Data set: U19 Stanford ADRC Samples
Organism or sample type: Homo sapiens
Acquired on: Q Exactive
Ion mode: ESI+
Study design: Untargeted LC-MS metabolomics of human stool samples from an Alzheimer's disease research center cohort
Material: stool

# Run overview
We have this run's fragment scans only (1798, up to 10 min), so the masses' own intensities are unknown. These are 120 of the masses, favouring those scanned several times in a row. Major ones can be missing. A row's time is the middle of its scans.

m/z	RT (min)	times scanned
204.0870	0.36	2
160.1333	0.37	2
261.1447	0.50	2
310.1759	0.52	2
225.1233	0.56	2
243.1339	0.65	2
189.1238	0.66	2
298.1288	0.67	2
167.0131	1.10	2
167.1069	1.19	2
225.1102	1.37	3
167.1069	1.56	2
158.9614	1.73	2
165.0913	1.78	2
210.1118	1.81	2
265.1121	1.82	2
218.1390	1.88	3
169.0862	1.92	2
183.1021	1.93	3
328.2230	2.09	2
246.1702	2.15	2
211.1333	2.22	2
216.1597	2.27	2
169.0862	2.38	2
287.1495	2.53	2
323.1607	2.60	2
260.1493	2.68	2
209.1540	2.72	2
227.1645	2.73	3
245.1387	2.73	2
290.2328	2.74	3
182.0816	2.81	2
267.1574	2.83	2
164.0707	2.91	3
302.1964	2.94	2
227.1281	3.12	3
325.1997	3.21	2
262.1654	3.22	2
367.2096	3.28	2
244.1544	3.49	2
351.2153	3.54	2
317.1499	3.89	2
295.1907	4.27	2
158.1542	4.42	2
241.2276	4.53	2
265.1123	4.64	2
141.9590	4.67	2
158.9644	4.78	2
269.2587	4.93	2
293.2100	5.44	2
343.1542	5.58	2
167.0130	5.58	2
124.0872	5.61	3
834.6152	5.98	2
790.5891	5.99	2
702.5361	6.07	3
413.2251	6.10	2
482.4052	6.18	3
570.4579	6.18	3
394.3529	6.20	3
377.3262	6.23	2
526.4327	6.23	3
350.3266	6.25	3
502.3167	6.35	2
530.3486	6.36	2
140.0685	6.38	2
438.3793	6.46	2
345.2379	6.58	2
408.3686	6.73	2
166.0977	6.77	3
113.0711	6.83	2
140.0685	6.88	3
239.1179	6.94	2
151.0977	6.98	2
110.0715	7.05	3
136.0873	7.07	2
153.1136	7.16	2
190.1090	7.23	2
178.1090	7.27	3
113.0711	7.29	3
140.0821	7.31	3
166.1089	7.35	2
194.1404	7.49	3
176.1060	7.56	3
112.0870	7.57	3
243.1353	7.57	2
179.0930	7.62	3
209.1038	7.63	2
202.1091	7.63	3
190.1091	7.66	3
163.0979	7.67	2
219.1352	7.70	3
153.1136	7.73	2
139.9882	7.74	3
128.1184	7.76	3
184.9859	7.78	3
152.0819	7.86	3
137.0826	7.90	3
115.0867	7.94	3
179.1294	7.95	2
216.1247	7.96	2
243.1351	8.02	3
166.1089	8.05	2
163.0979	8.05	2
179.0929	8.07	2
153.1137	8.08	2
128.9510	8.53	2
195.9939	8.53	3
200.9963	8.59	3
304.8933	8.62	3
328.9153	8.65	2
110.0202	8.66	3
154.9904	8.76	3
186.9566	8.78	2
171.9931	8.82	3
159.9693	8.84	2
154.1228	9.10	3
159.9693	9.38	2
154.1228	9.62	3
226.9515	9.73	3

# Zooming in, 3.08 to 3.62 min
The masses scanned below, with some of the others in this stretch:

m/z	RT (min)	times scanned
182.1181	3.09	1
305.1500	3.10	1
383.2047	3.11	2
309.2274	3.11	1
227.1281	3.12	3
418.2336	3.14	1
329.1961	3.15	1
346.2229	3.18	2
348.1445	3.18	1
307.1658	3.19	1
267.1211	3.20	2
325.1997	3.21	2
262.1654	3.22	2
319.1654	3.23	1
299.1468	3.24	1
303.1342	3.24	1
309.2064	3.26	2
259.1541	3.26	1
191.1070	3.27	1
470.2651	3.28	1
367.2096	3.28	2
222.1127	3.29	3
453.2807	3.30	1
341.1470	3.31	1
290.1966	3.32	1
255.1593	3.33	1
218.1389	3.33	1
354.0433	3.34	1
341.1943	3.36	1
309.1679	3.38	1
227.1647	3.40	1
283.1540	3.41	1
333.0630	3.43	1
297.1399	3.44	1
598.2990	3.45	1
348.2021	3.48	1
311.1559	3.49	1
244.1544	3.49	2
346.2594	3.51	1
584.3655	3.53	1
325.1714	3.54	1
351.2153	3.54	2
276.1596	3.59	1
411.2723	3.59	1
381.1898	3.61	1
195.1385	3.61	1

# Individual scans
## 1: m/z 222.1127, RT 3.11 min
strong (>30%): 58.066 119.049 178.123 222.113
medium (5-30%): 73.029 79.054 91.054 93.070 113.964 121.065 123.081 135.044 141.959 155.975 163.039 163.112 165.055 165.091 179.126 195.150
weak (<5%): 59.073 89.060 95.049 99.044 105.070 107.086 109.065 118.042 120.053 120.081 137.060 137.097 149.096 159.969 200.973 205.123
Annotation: The ion is C12H16NO3+.
Annotated peaks: 58.066: C3H8N+ | 73.029: C3H5O2+ | 79.054: C6H7+ | 91.054: C7H7+ | 93.070: C7H9+ | 95.049: C6H7O+ | 99.044: C5H7O2+ | 105.070: C8H9+ | 107.086: C8H11+ | 109.065: C7H9O+ | 119.049: C8H7O+ | 120.081: C8H10N+ | 121.065: C8H9O+ | 123.081: C8H11O+ loss of C4H5NO2 | 135.044: C8H7O2+ loss of C4H9NO | 137.060: C8H9O2+ loss of C4H7NO | 137.097: C9H13O+ loss of C3H3NO2 | 149.096: C10H13O+ loss of C2H3NO2 | 163.039: C9H7O3+ loss of C3H9N | 163.112: C11H15O+ loss of CHNO2 | 165.055: C9H9O3+ loss of C3H7N | 165.091: C10H13O2+ loss of C2H3NO | 178.123: C11H16NO+ loss of CO2 | 222.113: precursor

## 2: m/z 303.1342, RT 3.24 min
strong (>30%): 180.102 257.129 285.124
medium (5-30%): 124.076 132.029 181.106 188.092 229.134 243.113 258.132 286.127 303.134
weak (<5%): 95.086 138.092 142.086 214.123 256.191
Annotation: The ion is C16H19N2O4+.
Annotated peaks: 124.076: C7H10NO+ | 132.029: C4H6NO4+ | 138.092: C8H12NO+ | 180.102: C10H14NO2+ | 188.092: C8H14NO4+ | 229.134: C14H17N2O+ loss of C2H2O3 | 243.113: C14H15N2O2+ loss of C2H4O2 | 257.129: C15H17N2O2+ loss of CH2O2 | 285.124: C16H17N2O3+ loss of H2O | 303.134: precursor

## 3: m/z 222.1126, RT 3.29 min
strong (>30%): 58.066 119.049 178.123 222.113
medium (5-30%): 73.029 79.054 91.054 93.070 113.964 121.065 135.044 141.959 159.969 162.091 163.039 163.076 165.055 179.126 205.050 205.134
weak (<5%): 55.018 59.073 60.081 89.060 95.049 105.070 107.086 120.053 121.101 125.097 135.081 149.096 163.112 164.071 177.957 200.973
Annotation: The ion is C12H16NO3+.
Annotated peaks: 55.018: C3H3O+ | 58.066: C3H8N+ | 60.081: C3H10N+ | 73.029: C3H5O2+ | 79.054: C6H7+ | 91.054: C7H7+ | 93.070: C7H9+ | 95.049: C6H7O+ | 105.070: C8H9+ | 107.086: C8H11+ | 119.049: C8H7O+ | 121.065: C8H9O+ | 121.101: C9H13+ | 125.097: C8H13O+ loss of C4H3NO2 | 135.044: C8H7O2+ loss of C4H9NO | 135.081: C9H11O+ loss of C3H5NO2 | 149.096: C10H13O+ loss of C2H3NO2 | 162.091: C10H12NO+ loss of C2H4O2 | 163.039: C9H7O3+ loss of C3H9N | 163.076: C10H11O2+ loss of C2H5NO | 163.112: C11H15O+ loss of CHNO2 | 164.071: C9H10NO2+ loss of C3H6O | 165.055: C9H9O3+ loss of C3H7N | 178.123: C11H16NO+ loss of CO2 | 222.113: precursor

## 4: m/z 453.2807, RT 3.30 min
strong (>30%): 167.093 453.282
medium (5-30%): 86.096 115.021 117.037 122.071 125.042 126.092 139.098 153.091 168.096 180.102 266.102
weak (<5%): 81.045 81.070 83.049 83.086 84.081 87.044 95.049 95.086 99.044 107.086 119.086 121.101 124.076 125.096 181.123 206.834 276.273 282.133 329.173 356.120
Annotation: Small ions: 167.093 C7H11N4O+, 153.091 C9H13O2+, 139.098 C6H11N4+, 126.092 C7H12NO+, 122.071 C6H8N3+, 86.096 C5H12N+.

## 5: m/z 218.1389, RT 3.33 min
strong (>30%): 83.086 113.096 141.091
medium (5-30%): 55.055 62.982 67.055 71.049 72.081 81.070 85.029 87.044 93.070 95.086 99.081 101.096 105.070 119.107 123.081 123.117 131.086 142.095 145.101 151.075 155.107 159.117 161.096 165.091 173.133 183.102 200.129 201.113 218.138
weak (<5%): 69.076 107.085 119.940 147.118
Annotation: The ion is C10H20NO4+.
Annotated peaks: 55.055: C4H7+ | 67.055: C5H7+ | 71.049: C4H7O+ | 81.070: C6H9+ | 83.086: C6H11+ | 85.029: C4H5O2+ | 87.044: C4H7O2+ | 93.070: C7H9+ | 95.086: C7H11+ | 99.081: C6H11O+ | 101.096: C6H13O+ | 105.070: C8H9+ | 107.085: C8H11+ | 113.096: C7H13O+ | 119.107: C6H15O2+ loss of C4H5NO2 | 123.081: C8H11O+ | 123.117: C9H15+ loss of CH5NO4 | 141.091: C8H13O2+ loss of C2H7NO2 | 151.075: C9H11O2+ | 155.107: C9H15O2+ loss of CH5NO2 | 165.091: C10H13O2+ loss of 2 H2O + NH3 | 183.102: C10H15O3+ loss of H2O + NH3 | 200.129: C10H18NO3+ loss of H2O | 201.113: C10H17O4+ loss of NH3 | 218.138: precursor

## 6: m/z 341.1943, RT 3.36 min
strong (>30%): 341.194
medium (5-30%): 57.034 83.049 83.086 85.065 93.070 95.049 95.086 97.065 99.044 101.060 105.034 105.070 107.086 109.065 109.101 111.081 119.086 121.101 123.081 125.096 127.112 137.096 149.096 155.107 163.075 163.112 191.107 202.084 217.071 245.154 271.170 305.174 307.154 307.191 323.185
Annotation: Neutral losses: 2 H2O to 305.174. Small ions: 163.112 C11H15O+, 155.107 C9H15O2+, 149.096 C10H13O+, 137.096 C9H13O+, 127.112 C8H15O+, 125.096 C8H13O+, 123.081 C8H11O+, 121.101 C9H13+, 119.086 C9H11+, 111.081 C7H11O+, 109.101 C8H13+, 109.065 C7H9O+, 107.086 C8H11+, 105.070 C8H9+, 101.060 C5H9O2+, 99.044 C5H7O2+, 97.065 C6H9O+, 95.086 C7H11+, 95.049 C6H7O+, 93.070 C7H9+, 85.065 C5H9O+, 83.086 C6H11+, 83.049 C5H7O+, 57.034 C3H5O+.

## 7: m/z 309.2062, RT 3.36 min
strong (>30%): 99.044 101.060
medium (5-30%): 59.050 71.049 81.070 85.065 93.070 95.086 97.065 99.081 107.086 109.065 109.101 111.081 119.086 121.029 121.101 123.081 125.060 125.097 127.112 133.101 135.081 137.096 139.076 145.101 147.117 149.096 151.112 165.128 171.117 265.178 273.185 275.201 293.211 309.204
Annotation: The ion is C18H29O4+.
Annotated peaks: 59.050: C3H7O+ | 71.049: C4H7O+ | 81.070: C6H9+ | 85.065: C5H9O+ | 93.070: C7H9+ | 95.086: C7H11+ | 97.065: C6H9O+ | 99.044: C5H7O2+ | 99.081: C6H11O+ | 101.060: C5H9O2+ | 107.086: C8H11+ | 109.065: C7H9O+ | 109.101: C8H13+ | 111.081: C7H11O+ | 119.086: C9H11+ | 121.029: C7H5O2+ | 121.101: C9H13+ | 123.081: C8H11O+ | 125.060: C7H9O2+ | 125.097: C8H13O+ | 127.112: C8H15O+ | 133.101: C10H13+ | 135.081: C9H11O+ | 137.096: C9H13O+ | 139.076: C8H11O2+ | 145.101: C11H13+ | 147.117: C11H15+ | 149.096: C10H13O+ | 151.112: C10H15O+ | 165.128: C11H17O+ | 273.185: C18H25O2+ loss of 2 H2O | 309.204: precursor

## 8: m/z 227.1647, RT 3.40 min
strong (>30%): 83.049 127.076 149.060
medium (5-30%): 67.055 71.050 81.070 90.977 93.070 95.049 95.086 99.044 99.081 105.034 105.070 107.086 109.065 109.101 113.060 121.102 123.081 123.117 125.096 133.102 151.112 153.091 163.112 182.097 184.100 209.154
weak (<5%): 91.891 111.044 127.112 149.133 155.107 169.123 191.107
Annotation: Likely formula C13H22O3 ([M+H]+, ion C13H23O3+).
Annotated peaks: 67.055: C5H7+ | 71.050: C4H7O+ | 81.070: C6H9+ | 83.049: C5H7O+ | 93.070: C7H9+ | 95.049: C6H7O+ | 95.086: C7H11+ | 99.044: C5H7O2+ | 99.081: C6H11O+ | 105.034: C7H5O+ | 105.070: C8H9+ | 107.086: C8H11+ | 109.065: C7H9O+ | 109.101: C8H13+ | 111.044: C6H7O2+ | 113.060: C6H9O2+ | 121.102: C9H13+ | 123.081: C8H11O+ | 123.117: C9H15+ | 125.096: C8H13O+ | 127.076: C7H11O2+ | 127.112: C8H15O+ | 133.102: C10H13+ | 149.133: C11H17+ loss of C2H6O3 | 151.112: C10H15O+ loss of C3H8O2 | 153.091: C9H13O2+ loss of C4H10O | 155.107: C9H15O2+ loss of C4H8O | 163.112: C11H15O+ | 169.123: C10H17O2+ loss of C3H6O | 209.154: C13H21O2+ loss of H2O

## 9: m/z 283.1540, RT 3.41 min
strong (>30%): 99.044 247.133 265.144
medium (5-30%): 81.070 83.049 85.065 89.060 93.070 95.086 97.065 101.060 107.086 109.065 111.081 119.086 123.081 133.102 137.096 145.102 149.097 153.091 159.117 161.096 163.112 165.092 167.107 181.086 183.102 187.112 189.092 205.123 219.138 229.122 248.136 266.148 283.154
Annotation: The ion is C15H23O5+. Another ion of the same compound would help confirm this.
Annotated peaks: 81.070: C6H9+ | 83.049: C5H7O+ | 85.065: C5H9O+ | 89.060: C4H9O2+ | 93.070: C7H9+ | 95.086: C7H11+ | 97.065: C6H9O+ | 99.044: C5H7O2+ | 101.060: C5H9O2+ | 107.086: C8H11+ | 109.065: C7H9O+ | 111.081: C7H11O+ | 119.086: C9H11+ | 123.081: C8H11O+ | 133.102: C10H13+ | 137.096: C9H13O+ | 145.102: C11H13+ | 149.097: C10H13O+ | 153.091: C9H13O2+ | 159.117: C12H15+ | 161.096: C11H13O+ | 163.112: C11H15O+ | 165.092: C10H13O2+ | 167.107: C10H15O2+ | 181.086: C10H13O3+ | 183.102: C10H15O3+ | 187.112: C13H15O+ | 189.092: C12H13O2+ | 205.123: C13H17O2+ loss of C2H6O3 | 219.138: C14H19O2+ loss of CH2O2 + H2O | 229.122: C15H17O2+ loss of 3 H2O | 247.133: C15H19O3+ loss of 2 H2O | 265.144: C15H21O4+ loss of H2O | 283.154: precursor

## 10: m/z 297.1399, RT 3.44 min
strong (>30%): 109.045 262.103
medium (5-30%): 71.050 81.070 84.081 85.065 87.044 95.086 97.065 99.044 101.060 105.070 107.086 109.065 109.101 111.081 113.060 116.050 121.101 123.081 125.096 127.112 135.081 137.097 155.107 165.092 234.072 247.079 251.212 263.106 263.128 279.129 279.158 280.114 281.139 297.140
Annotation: Likely Didesmethyl-citalopram, N#Cc1ccc2c(c1)COC2(CCCN)c1ccc(F)cc1 (C18H17FN2O, [M+H]+).
Ranked candidates for C18H17FN2O [M+H]+: 78% Didesmethyl-citalopram, N#Cc1ccc2c(c1)COC2(CCCN)c1ccc(F)cc1 | 17% [C-]#[N+]c1ccc2c(c1)COC2(CCCN)c1ccc(F)cc1 | 5% not listed
Annotated peaks: 71.050: C4H7O+ | 81.070: C6H9+ | 84.081: C5H10N+ | 85.065: C5H9O+ | 95.086: C7H11+ | 97.065: C6H9O+ | 105.070: C8H9+ | 107.086: C8H11+ | 109.045: C7H6F+ fluorobenzyl | 109.065: C7H9O+ | 109.101: C8H13+ | 111.081: C7H11O+ | 116.050: C8H6N+ | 121.101: C9H13+ | 123.081: C8H11O+ | 125.096: C8H13O+ | 135.081: C9H11O+ | 137.097: C9H13O+ | 234.072: C16H9FN+ | 262.103: C18H13FN+ loss of H2O + NH3 | 279.129: C18H16FN2+ loss of H2O | 280.114: C18H15FNO+ loss of NH3 | 297.140: precursor

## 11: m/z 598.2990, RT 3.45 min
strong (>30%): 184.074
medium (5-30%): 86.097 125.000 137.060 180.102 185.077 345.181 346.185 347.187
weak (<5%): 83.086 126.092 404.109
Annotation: Small ions: 137.060 C8H9O2+, 86.097 C5H12N+.

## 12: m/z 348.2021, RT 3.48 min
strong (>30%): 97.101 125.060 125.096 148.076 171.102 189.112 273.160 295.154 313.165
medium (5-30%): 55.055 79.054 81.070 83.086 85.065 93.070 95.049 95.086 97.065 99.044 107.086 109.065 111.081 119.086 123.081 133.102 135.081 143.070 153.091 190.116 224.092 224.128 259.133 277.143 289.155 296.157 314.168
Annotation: The ion is C16H30NO7+.
Annotated peaks: 55.055: C4H7+ | 79.054: C6H7+ | 81.070: C6H9+ | 83.086: C6H11+ | 85.065: C5H9O+ | 93.070: C7H9+ | 95.049: C6H7O+ | 95.086: C7H11+ | 97.065: C6H9O+ | 97.101: C7H13+ | 99.044: C5H7O2+ | 107.086: C8H11+ | 109.065: C7H9O+ | 111.081: C7H11O+ | 119.086: C9H11+ | 123.081: C8H11O+ | 125.060: C7H9O2+ | 125.096: C8H13O+ | 133.102: C10H13+ | 135.081: C9H11O+ | 143.070: C7H11O3+ | 153.091: C9H13O2+ | 171.102: C9H15O3+ | 189.112: C9H17O4+ | 259.133: C16H19O3+ | 277.143: C16H21O4+ | 295.154: C16H23O5+ loss of 2 H2O + NH3 | 313.165: C16H25O6+ loss of H2O + NH3

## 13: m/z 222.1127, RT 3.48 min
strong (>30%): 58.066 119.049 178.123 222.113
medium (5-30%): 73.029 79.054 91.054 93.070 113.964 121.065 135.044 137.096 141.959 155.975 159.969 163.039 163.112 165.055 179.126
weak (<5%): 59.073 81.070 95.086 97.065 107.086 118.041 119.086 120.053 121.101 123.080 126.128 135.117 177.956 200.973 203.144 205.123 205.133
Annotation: The ion is C12H16NO3+.
Annotated peaks: 58.066: C3H8N+ | 73.029: C3H5O2+ | 79.054: C6H7+ | 81.070: C6H9+ | 91.054: C7H7+ | 93.070: C7H9+ | 95.086: C7H11+ | 97.065: C6H9O+ | 107.086: C8H11+ | 119.049: C8H7O+ | 119.086: C9H11+ | 121.065: C8H9O+ | 121.101: C9H13+ | 123.080: C8H11O+ loss of C4H5NO2 | 135.044: C8H7O2+ loss of C4H9NO | 135.117: C10H15+ loss of C2HNO3 | 137.096: C9H13O+ loss of C3H3NO2 | 163.039: C9H7O3+ loss of C3H9N | 163.112: C11H15O+ loss of CHNO2 | 165.055: C9H9O3+ loss of C3H7N | 178.123: C11H16NO+ loss of CO2 | 222.113: precursor

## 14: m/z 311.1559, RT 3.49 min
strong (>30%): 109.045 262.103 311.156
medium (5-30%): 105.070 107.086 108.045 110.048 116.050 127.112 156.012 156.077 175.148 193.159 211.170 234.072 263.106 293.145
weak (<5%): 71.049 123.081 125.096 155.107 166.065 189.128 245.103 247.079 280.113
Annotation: Tentatively N-desmethyl-citalopram, CNCCCC1(c2ccc(F)cc2)OCc2cc(C#N)ccc21 (C19H19FN2O, [M+H]+).
Ranked candidates for C19H19FN2O [M+H]+: 58% N-desmethyl-citalopram, CNCCCC1(c2ccc(F)cc2)OCc2cc(C#N)ccc21 | 27% [C-]#[N+]c1ccc2c(c1)COC2(CCCNC)c1ccc(F)cc1 | 15% not listed
Annotated peaks: 105.070: C8H9+ | 107.086: C8H11+ | 108.045: C6H6NO+ | 109.045: C7H6F+ | 116.050: C8H6N+ | 127.112: C8H15O+ | 166.065: C12H8N+ | 234.072: C16H9FN+ | 262.103: C18H13FN+ | 293.145: C19H18FN2+ loss of H2O | 311.156: precursor

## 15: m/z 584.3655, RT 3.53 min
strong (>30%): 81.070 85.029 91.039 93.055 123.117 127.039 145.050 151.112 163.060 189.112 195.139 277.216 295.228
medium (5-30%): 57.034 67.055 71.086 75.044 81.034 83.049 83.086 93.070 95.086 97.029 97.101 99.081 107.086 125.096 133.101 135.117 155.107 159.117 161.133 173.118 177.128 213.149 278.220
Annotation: Likely formula C27H50O12 ([M+NH4]+, ion C27H54NO12+).
Annotated peaks: 57.034: C3H5O+ | 67.055: C5H7+ | 71.086: C5H11+ | 75.044: C3H7O2+ | 81.034: C5H5O+ | 81.070: C6H9+ | 83.049: C5H7O+ | 83.086: C6H11+ | 85.029: C4H5O2+ | 91.039: C3H7O3+ | 93.055: C3H9O3+ | 93.070: C7H9+ | 95.086: C7H11+ | 97.029: C5H5O2+ | 97.101: C7H13+ | 99.081: C6H11O+ | 107.086: C8H11+ | 123.117: C9H15+ | 125.096: C8H13O+ | 127.039: C6H7O3+ | 133.101: C10H13+ | 135.117: C10H15+ | 145.050: C6H9O4+ | 151.112: C10H15O+ | 155.107: C9H15O2+ | 159.117: C12H15+ | 161.133: C12H17+ | 163.060: C6H11O5+ | 173.118: C9H17O3+ | 177.128: C12H17O+ | 189.112: C9H17O4+ | 195.139: C12H19O2+ | 213.149: C12H21O3+ | 277.216: C18H29O2+ | 295.228: C18H31O3+

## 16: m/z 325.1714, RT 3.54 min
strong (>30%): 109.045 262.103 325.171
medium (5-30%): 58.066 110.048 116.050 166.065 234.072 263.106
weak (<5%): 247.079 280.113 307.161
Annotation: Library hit: Citalopram; C20H21FN2O; [M+H]+; CN(C)CCCC1(c2ccc(F)cc2)OCc2cc(C#N)ccc21.
Annotated peaks: 58.066: C3H8N+ dimethyliminium | 109.045: C7H6F+ fluorobenzyl | 116.050: C8H6N+ | 166.065: C12H8N+ | 262.103: C18H13FN+ | 280.113: C18H15FNO+ loss of C2H7N | 307.161: C20H20FN2+ loss of H2O | 325.171: precursor

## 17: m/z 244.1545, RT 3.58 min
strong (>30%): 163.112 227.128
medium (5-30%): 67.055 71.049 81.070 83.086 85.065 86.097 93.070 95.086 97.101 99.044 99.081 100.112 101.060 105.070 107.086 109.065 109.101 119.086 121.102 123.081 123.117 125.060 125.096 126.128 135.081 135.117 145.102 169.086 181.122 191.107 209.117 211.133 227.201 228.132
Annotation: The ion is C12H22NO4+.
Annotated peaks: 67.055: C5H7+ | 71.049: C4H7O+ | 81.070: C6H9+ | 83.086: C6H11+ | 85.065: C5H9O+ | 93.070: C7H9+ | 95.086: C7H11+ | 97.101: C7H13+ | 99.044: C5H7O2+ | 99.081: C6H11O+ | 101.060: C5H9O2+ | 105.070: C8H9+ | 107.086: C8H11+ | 109.065: C7H9O+ | 109.101: C8H13+ | 119.086: C9H11+ | 121.102: C9H13+ | 123.081: C8H11O+ | 123.117: C9H15+ | 125.060: C7H9O2+ | 125.096: C8H13O+ | 135.081: C9H11O+ | 135.117: C10H15+ | 145.102: C11H13+ | 163.112: C11H15O+ | 169.086: C9H13O3+ loss of C3H9NO | 181.122: C11H17O2+ loss of CH5NO2 | 191.107: C12H15O2+ loss of 2 H2O + NH3 | 209.117: C12H17O3+ loss of H2O + NH3 | 227.128: C12H19O4+ loss of NH3

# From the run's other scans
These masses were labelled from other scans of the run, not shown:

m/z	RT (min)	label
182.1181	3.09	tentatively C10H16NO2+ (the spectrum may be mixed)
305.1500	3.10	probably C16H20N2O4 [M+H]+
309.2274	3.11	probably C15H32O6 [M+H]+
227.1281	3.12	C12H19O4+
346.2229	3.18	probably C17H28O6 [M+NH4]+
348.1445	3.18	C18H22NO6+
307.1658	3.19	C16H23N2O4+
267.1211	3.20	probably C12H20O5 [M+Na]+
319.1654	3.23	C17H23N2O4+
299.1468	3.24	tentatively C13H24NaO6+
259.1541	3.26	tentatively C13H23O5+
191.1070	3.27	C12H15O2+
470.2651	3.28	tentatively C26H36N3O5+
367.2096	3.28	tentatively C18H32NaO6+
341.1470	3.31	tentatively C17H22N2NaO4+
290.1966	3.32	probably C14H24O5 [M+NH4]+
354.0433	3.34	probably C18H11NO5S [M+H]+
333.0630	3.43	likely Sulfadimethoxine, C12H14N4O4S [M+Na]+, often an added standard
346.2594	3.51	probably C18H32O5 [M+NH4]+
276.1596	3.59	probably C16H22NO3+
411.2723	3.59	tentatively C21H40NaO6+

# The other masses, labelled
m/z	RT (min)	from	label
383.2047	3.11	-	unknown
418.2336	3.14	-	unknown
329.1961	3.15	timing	probably [M+H]+ of the molecule that gives 346.2229 (C17H28O6)
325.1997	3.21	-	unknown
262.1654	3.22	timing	probably [M+NH4]+ of the molecule that gives 267.1211 (C12H20O5)
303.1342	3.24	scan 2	C16H19N2O4+
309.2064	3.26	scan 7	C18H29O4+
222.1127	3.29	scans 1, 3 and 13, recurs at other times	C12H16NO3+ (perhaps background, or a peak's tail)
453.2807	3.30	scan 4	unknown
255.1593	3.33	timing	probably [M+H-H2O]+ of the molecule that gives 290.1966 (C14H24O5)
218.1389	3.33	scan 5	C10H20NO4+
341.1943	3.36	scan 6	unknown
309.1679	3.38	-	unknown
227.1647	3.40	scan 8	probably C13H22O3 [M+H]+
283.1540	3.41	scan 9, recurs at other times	probably C15H23O5+ (perhaps background, or a peak's tail)
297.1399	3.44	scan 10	likely Didesmethyl-citalopram, C18H17FN2O [M+H]+
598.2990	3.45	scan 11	unknown
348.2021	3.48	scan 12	C16H30NO7+
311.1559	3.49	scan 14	tentatively N-desmethyl-citalopram, C19H19FN2O [M+H]+
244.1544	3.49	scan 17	C12H22NO4+
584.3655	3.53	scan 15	probably C27H50O12 [M+NH4]+
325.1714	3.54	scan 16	putatively Citalopram, C20H21FN2O [M+H]+
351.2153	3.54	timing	probably [M+Na]+ of the molecule that gives 346.2594 (C18H32O5)
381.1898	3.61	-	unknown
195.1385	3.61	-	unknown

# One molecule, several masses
- At 3.18 min, 2 masses probably come from one molecule, C17H28O6: 346.2229 [M+NH4]+ and 329.1961 [M+H]+.
- At 3.20 min, 2 masses probably come from one molecule, C12H20O5: 267.1211 [M+Na]+ and 262.1654 [M+NH4]+.
- At 3.32 min, 2 masses probably come from one molecule, C14H24O5: 290.1966 [M+NH4]+ and 255.1593 [M+H-H2O]+.
- At 3.51 min, 2 masses probably come from one molecule, C18H32O5: 346.2594 [M+NH4]+ and 351.2153 [M+Na]+.